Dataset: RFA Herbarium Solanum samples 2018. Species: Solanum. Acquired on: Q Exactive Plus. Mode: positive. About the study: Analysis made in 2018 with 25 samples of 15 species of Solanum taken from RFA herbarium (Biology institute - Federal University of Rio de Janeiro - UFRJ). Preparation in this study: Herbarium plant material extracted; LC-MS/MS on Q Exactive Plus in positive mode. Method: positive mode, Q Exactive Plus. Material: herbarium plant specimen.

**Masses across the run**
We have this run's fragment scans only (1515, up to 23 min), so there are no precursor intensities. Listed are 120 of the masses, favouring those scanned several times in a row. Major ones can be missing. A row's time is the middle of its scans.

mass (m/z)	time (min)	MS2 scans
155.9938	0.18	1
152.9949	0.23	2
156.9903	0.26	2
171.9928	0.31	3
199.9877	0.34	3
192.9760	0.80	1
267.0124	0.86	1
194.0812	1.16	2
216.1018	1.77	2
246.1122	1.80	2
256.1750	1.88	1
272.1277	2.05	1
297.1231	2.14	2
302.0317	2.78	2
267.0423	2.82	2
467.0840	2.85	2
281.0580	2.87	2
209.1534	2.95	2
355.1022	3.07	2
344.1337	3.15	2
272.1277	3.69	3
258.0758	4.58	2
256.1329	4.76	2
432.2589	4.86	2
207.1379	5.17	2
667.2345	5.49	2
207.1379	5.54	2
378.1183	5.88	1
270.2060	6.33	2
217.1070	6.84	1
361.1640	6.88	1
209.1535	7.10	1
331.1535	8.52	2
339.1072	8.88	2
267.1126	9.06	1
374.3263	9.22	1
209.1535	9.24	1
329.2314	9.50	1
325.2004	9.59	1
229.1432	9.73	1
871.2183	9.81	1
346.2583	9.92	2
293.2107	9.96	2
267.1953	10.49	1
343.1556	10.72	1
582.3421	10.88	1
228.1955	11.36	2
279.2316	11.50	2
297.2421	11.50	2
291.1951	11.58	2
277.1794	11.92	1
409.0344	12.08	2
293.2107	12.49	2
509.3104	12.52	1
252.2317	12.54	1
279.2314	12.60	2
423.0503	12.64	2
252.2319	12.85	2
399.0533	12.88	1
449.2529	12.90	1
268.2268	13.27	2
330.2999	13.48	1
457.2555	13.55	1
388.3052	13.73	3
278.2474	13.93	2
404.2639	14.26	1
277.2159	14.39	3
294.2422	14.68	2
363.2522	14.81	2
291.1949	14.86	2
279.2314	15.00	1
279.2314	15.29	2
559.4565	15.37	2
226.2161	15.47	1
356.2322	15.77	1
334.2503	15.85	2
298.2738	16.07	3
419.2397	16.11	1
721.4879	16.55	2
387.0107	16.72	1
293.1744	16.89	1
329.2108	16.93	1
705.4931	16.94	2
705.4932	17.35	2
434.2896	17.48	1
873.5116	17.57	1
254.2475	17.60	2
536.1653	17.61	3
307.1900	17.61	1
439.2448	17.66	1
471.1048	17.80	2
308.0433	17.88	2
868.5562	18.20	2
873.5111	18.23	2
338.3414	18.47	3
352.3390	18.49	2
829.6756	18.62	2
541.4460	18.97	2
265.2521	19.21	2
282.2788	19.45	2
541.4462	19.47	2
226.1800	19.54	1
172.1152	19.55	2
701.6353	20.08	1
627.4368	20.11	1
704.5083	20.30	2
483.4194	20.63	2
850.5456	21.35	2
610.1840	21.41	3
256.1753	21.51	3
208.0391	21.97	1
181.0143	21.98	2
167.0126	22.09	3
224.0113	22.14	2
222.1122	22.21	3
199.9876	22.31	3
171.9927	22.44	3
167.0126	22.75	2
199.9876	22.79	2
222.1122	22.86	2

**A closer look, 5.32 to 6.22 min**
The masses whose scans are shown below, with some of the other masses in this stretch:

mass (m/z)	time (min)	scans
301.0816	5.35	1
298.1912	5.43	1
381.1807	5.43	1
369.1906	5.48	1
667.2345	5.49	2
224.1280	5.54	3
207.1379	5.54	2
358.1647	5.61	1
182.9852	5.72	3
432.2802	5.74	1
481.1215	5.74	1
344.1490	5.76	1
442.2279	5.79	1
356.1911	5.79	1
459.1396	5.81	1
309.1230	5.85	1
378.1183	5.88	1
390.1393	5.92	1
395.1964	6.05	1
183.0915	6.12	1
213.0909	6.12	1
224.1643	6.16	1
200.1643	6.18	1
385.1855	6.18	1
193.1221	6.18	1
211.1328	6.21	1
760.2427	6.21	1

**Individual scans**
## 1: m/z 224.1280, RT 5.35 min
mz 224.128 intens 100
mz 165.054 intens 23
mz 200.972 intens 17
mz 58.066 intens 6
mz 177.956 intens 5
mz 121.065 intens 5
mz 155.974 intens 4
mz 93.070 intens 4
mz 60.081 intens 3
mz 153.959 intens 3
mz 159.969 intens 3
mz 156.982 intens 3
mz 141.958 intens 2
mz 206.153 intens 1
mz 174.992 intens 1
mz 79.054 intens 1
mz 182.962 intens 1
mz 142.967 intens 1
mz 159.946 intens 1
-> Losses from the precursor: C3H9N to 165.054. Assigned product ions: 165.054 C9H9O3+, 121.065 C8H9O+, 93.070 C7H9+, 79.054 C6H7+, 60.081 C3H10N+, 58.066 C3H8N+. Tentative composition C12H18NO3+.

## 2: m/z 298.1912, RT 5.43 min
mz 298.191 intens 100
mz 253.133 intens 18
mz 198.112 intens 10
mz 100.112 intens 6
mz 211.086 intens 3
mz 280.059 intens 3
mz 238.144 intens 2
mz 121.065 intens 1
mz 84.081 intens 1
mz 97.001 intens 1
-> Losses from the precursor: C2H7N to 253.133. Peaks explained: 253.133 C16H17N2O+, 211.086 C13H11N2O+, 100.112 C6H14N+. [M+H]+ of C18H23N3O, probably Vamicamide, CC(CC(C(N)=O)(c1ccccc1)c1ccccn1)N(C)C.
Ranked candidates for C18H23N3O [M+H]+: Vamicamide, CC(CC(C(N)=O)(c1ccccc1)c1ccccn1)N(C)C 0.76 | none of these 0.24

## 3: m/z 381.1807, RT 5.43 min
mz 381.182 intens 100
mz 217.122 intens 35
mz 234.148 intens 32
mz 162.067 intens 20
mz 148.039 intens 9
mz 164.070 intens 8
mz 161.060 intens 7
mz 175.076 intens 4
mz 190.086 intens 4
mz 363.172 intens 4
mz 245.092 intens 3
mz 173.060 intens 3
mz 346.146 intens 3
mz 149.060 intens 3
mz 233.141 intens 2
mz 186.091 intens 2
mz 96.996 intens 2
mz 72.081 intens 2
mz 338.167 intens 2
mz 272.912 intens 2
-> The ion is C22H25N2O4+.

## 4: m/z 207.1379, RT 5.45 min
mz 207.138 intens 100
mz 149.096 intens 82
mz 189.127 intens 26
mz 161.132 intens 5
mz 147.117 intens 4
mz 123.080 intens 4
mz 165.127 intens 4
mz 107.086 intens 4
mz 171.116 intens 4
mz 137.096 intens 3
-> Losses from the precursor: H2O to 189.127. Tentative composition C13H19O2+. This scan alone may not settle the call.

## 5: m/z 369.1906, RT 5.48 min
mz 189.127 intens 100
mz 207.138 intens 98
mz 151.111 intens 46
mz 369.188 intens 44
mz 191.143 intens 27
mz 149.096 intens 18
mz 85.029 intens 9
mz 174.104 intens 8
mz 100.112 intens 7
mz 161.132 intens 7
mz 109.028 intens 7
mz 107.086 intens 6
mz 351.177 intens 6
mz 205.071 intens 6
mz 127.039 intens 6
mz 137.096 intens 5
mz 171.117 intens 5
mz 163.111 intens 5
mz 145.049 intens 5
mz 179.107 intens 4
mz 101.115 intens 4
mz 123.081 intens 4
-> Tentative composition C19H29O7+. This ion alone may not settle the call.

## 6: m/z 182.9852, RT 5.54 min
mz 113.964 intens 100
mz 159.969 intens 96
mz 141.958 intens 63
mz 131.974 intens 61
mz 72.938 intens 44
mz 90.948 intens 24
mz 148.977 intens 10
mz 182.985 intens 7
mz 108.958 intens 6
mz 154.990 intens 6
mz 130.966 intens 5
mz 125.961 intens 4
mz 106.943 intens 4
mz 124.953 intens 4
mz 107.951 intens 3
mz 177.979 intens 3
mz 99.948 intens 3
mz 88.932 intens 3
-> Likely inorganic or metal-containing ion.

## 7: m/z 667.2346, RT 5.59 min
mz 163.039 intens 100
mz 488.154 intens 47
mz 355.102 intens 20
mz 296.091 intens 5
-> Ranked ion formulas (unconfirmed): C30H39N2O15+ 0.18.

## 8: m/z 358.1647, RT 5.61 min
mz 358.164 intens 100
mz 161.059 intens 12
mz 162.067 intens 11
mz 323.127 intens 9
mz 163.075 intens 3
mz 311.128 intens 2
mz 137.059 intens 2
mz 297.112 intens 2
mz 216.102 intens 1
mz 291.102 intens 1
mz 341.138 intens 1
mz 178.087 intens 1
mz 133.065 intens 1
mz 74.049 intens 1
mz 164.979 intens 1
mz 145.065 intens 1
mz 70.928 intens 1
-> Fragments: 323.127 C20H19O4+, 311.128 C19H19O4+, 163.075 C10H11O2+, 161.059 C10H9O2+. The ion is C20H24NO5+.

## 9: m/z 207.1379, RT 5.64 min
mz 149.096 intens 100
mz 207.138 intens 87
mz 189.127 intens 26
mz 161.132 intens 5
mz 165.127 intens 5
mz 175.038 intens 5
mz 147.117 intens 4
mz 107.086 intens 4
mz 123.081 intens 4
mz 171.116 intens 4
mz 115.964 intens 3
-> Losses from the precursor: H2O to 189.127. The ion is C13H19O2+. This scan alone may not settle the call.

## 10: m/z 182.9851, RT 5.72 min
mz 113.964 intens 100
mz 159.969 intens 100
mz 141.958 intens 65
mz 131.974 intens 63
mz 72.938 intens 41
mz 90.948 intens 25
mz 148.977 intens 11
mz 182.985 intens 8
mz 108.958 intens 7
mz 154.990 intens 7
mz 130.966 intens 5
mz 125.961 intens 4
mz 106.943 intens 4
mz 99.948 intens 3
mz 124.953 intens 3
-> Likely inorganic or metal-containing ion.

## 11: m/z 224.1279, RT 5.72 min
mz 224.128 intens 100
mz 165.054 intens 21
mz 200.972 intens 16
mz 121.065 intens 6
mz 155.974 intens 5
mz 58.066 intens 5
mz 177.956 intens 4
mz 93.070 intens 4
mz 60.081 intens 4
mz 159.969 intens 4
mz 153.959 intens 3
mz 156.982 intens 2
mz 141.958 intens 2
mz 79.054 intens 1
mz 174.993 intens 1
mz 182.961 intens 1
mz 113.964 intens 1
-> Losses from the precursor: C3H9N to 165.054. Peaks explained: 165.054 C9H9O3+, 121.065 C8H9O+, 93.070 C7H9+, 79.054 C6H7+, 60.081 C3H10N+, 58.066 C3H8N+. Tentative composition C12H18NO3+.

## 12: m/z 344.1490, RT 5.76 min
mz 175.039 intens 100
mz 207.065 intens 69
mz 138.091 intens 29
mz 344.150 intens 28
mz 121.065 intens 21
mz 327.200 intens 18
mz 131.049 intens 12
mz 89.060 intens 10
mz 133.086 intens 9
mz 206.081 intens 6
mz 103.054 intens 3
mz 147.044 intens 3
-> Assigned ions: 207.065 C11H11O4+, 175.039 C10H7O3+. [M+H]+ of C19H21NO5: N-trans-Sinapoyltyramine, COc1cc(C=CC(=O)NCCc2ccc(O)cc2)cc(OC)c1O, or an isomer much like it. Likely class: Cinnamic acids and derivatives.
Ranked candidates for C19H21NO5 [M+H]+: N-trans-Sinapoyltyramine, COc1cc(C=CC(=O)NCCc2ccc(O)cc2)cc(OC)c1O 0.43 | none of these 0.57

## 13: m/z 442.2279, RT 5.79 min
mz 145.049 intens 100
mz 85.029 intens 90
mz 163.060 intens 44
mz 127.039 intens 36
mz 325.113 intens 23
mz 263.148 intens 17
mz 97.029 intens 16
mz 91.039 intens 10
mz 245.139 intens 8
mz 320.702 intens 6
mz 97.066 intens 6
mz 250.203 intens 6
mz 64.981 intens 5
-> Assigned ions: 163.060 C6H11O5+, 145.049 C6H9O4+, 127.039 C6H7O3+, 85.029 C4H5O2+. C18H36NO11+; most likely C18H32O11 as [M+NH4]+. No structure assigned. Likely class: Fatty Acyls.

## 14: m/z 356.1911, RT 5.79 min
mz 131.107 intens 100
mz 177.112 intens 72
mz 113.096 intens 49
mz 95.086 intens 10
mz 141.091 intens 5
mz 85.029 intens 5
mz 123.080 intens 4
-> Peaks explained: 177.112 C8H17O4+, 131.107 C7H15O2+, 113.096 C7H13O+. C14H30NO9+; most likely C14H26O9 as [M+NH4]+. No structure assigned.

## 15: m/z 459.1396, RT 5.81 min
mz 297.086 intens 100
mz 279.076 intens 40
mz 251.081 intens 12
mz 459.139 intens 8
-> Losses from the precursor: C6H10O5 to 297.086, C6H12O6 to 279.076. Ranked ion formulas (unconfirmed): C22H23N2O9+ 0.65. The first would be C22H22N2O9 as [M+H]+. Assuming C22H23N2O9+: fragments: 297.086 C16H13N2O4+, 279.076 C16H11N2O3+.

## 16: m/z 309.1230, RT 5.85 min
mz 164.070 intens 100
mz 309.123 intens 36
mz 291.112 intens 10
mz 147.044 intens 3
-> Assigned product ions: 291.112 C18H15N2O2+, 164.070 C9H10NO2+. C18H17N2O3+; most likely C18H16N2O3 as [M+H]+. No structure assigned.

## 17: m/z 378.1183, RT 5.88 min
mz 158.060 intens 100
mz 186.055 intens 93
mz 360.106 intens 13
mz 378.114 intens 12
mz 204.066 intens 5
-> Fragments: 204.066 C11H10NO3+, 186.055 C11H8NO2+, 158.060 C10H8NO+. The ion is C18H20NO8+.

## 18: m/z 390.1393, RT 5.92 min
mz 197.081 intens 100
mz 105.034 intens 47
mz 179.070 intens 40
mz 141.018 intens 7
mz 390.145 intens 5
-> Assigned product ions: 197.081 C10H13O4+, 105.034 C7H5O+. C16H24NO10+; most likely C16H20O10 as [M+NH4]+. No structure assigned. Likely class: Organooxygen compounds.

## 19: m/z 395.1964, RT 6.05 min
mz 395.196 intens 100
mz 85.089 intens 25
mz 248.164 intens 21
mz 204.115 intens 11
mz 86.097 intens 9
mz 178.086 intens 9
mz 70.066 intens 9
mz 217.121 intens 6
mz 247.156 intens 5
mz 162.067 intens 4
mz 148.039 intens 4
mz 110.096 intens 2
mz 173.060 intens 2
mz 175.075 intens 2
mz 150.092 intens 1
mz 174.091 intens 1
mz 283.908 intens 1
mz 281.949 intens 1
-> Fragments: 248.164 C15H22NO2+, 178.086 C10H12NO2+, 148.039 C8H6NO2+, 110.096 C7H12N+, 86.097 C5H12N+, 70.066 C4H8N+. Tentative composition C23H27N2O4+.

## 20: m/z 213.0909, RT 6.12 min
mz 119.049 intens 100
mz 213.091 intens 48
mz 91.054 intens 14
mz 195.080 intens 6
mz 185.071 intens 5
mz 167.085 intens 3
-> Fragments: 195.080 C14H11O+, 119.049 C8H7O+, 91.054 C7H7+. The ion is C14H13O2+. Likely class: Stilbenes.

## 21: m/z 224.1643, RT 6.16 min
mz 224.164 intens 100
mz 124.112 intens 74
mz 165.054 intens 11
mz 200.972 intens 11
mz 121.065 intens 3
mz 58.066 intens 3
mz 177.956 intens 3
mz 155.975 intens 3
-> The ion is C13H22NO2+. This scan alone may not settle the call.

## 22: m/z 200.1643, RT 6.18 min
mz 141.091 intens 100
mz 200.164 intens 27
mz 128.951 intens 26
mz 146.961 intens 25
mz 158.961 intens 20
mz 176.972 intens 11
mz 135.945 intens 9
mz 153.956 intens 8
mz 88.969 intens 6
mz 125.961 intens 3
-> Losses from the precursor: C3H9N to 141.091. Tentative composition C11H22NO2+.

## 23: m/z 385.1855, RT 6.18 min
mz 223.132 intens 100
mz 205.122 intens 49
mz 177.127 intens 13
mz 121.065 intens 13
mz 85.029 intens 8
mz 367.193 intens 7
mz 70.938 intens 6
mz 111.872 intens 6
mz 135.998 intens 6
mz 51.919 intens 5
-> Losses from the precursor: C6H10O5 to 223.132, C6H12O6 to 205.122. Assigned ions: 223.132 C13H19O3+, 205.122 C13H17O2+, 177.127 C12H17O+. C19H29O8+; most likely C19H28O8 as [M+H]+. No structure assigned.

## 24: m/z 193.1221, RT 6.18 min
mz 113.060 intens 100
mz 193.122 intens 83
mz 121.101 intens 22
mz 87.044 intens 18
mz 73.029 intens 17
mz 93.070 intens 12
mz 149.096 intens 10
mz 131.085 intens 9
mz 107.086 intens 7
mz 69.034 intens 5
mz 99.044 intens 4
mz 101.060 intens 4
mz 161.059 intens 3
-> Assigned ions: 121.101 C9H13+, 113.060 C6H9O2+. Tentative composition C12H17O2+.

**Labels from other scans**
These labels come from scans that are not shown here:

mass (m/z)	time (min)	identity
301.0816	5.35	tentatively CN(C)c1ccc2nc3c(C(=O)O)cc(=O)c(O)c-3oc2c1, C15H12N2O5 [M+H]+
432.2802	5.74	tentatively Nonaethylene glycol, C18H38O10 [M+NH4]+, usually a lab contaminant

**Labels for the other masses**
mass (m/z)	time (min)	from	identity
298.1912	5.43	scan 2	likely Vamicamide, C18H23N3O [M+H]+
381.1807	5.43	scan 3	C22H25N2O4+
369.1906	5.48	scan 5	tentatively C19H29O7+
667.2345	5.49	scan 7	not assigned
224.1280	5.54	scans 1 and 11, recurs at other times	tentatively C12H18NO3+ (perhaps background, or a peak's tail)
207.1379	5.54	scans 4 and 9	tentatively C13H19O2+
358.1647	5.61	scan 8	C20H24NO5+
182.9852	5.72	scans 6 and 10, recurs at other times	probably an inorganic or metal-containing ion (perhaps background, or a peak's tail)
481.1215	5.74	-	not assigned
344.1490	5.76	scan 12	N-trans-Sinapoyltyramine or an isomer, C19H21NO5 [M+H]+
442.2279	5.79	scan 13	probably C18H32O11 [M+NH4]+
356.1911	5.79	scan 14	probably C14H26O9 [M+NH4]+
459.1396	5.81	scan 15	not assigned
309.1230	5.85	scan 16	probably C18H16N2O3 [M+H]+
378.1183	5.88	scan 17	C18H20NO8+
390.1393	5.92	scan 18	probably C16H20O10 [M+NH4]+
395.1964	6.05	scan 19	tentatively C23H27N2O4+
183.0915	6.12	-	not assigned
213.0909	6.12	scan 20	C14H13O2+
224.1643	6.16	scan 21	probably C13H22NO2+
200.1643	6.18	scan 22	tentatively C11H22NO2+
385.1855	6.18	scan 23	probably C19H28O8 [M+H]+
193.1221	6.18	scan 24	tentatively C12H17O2+
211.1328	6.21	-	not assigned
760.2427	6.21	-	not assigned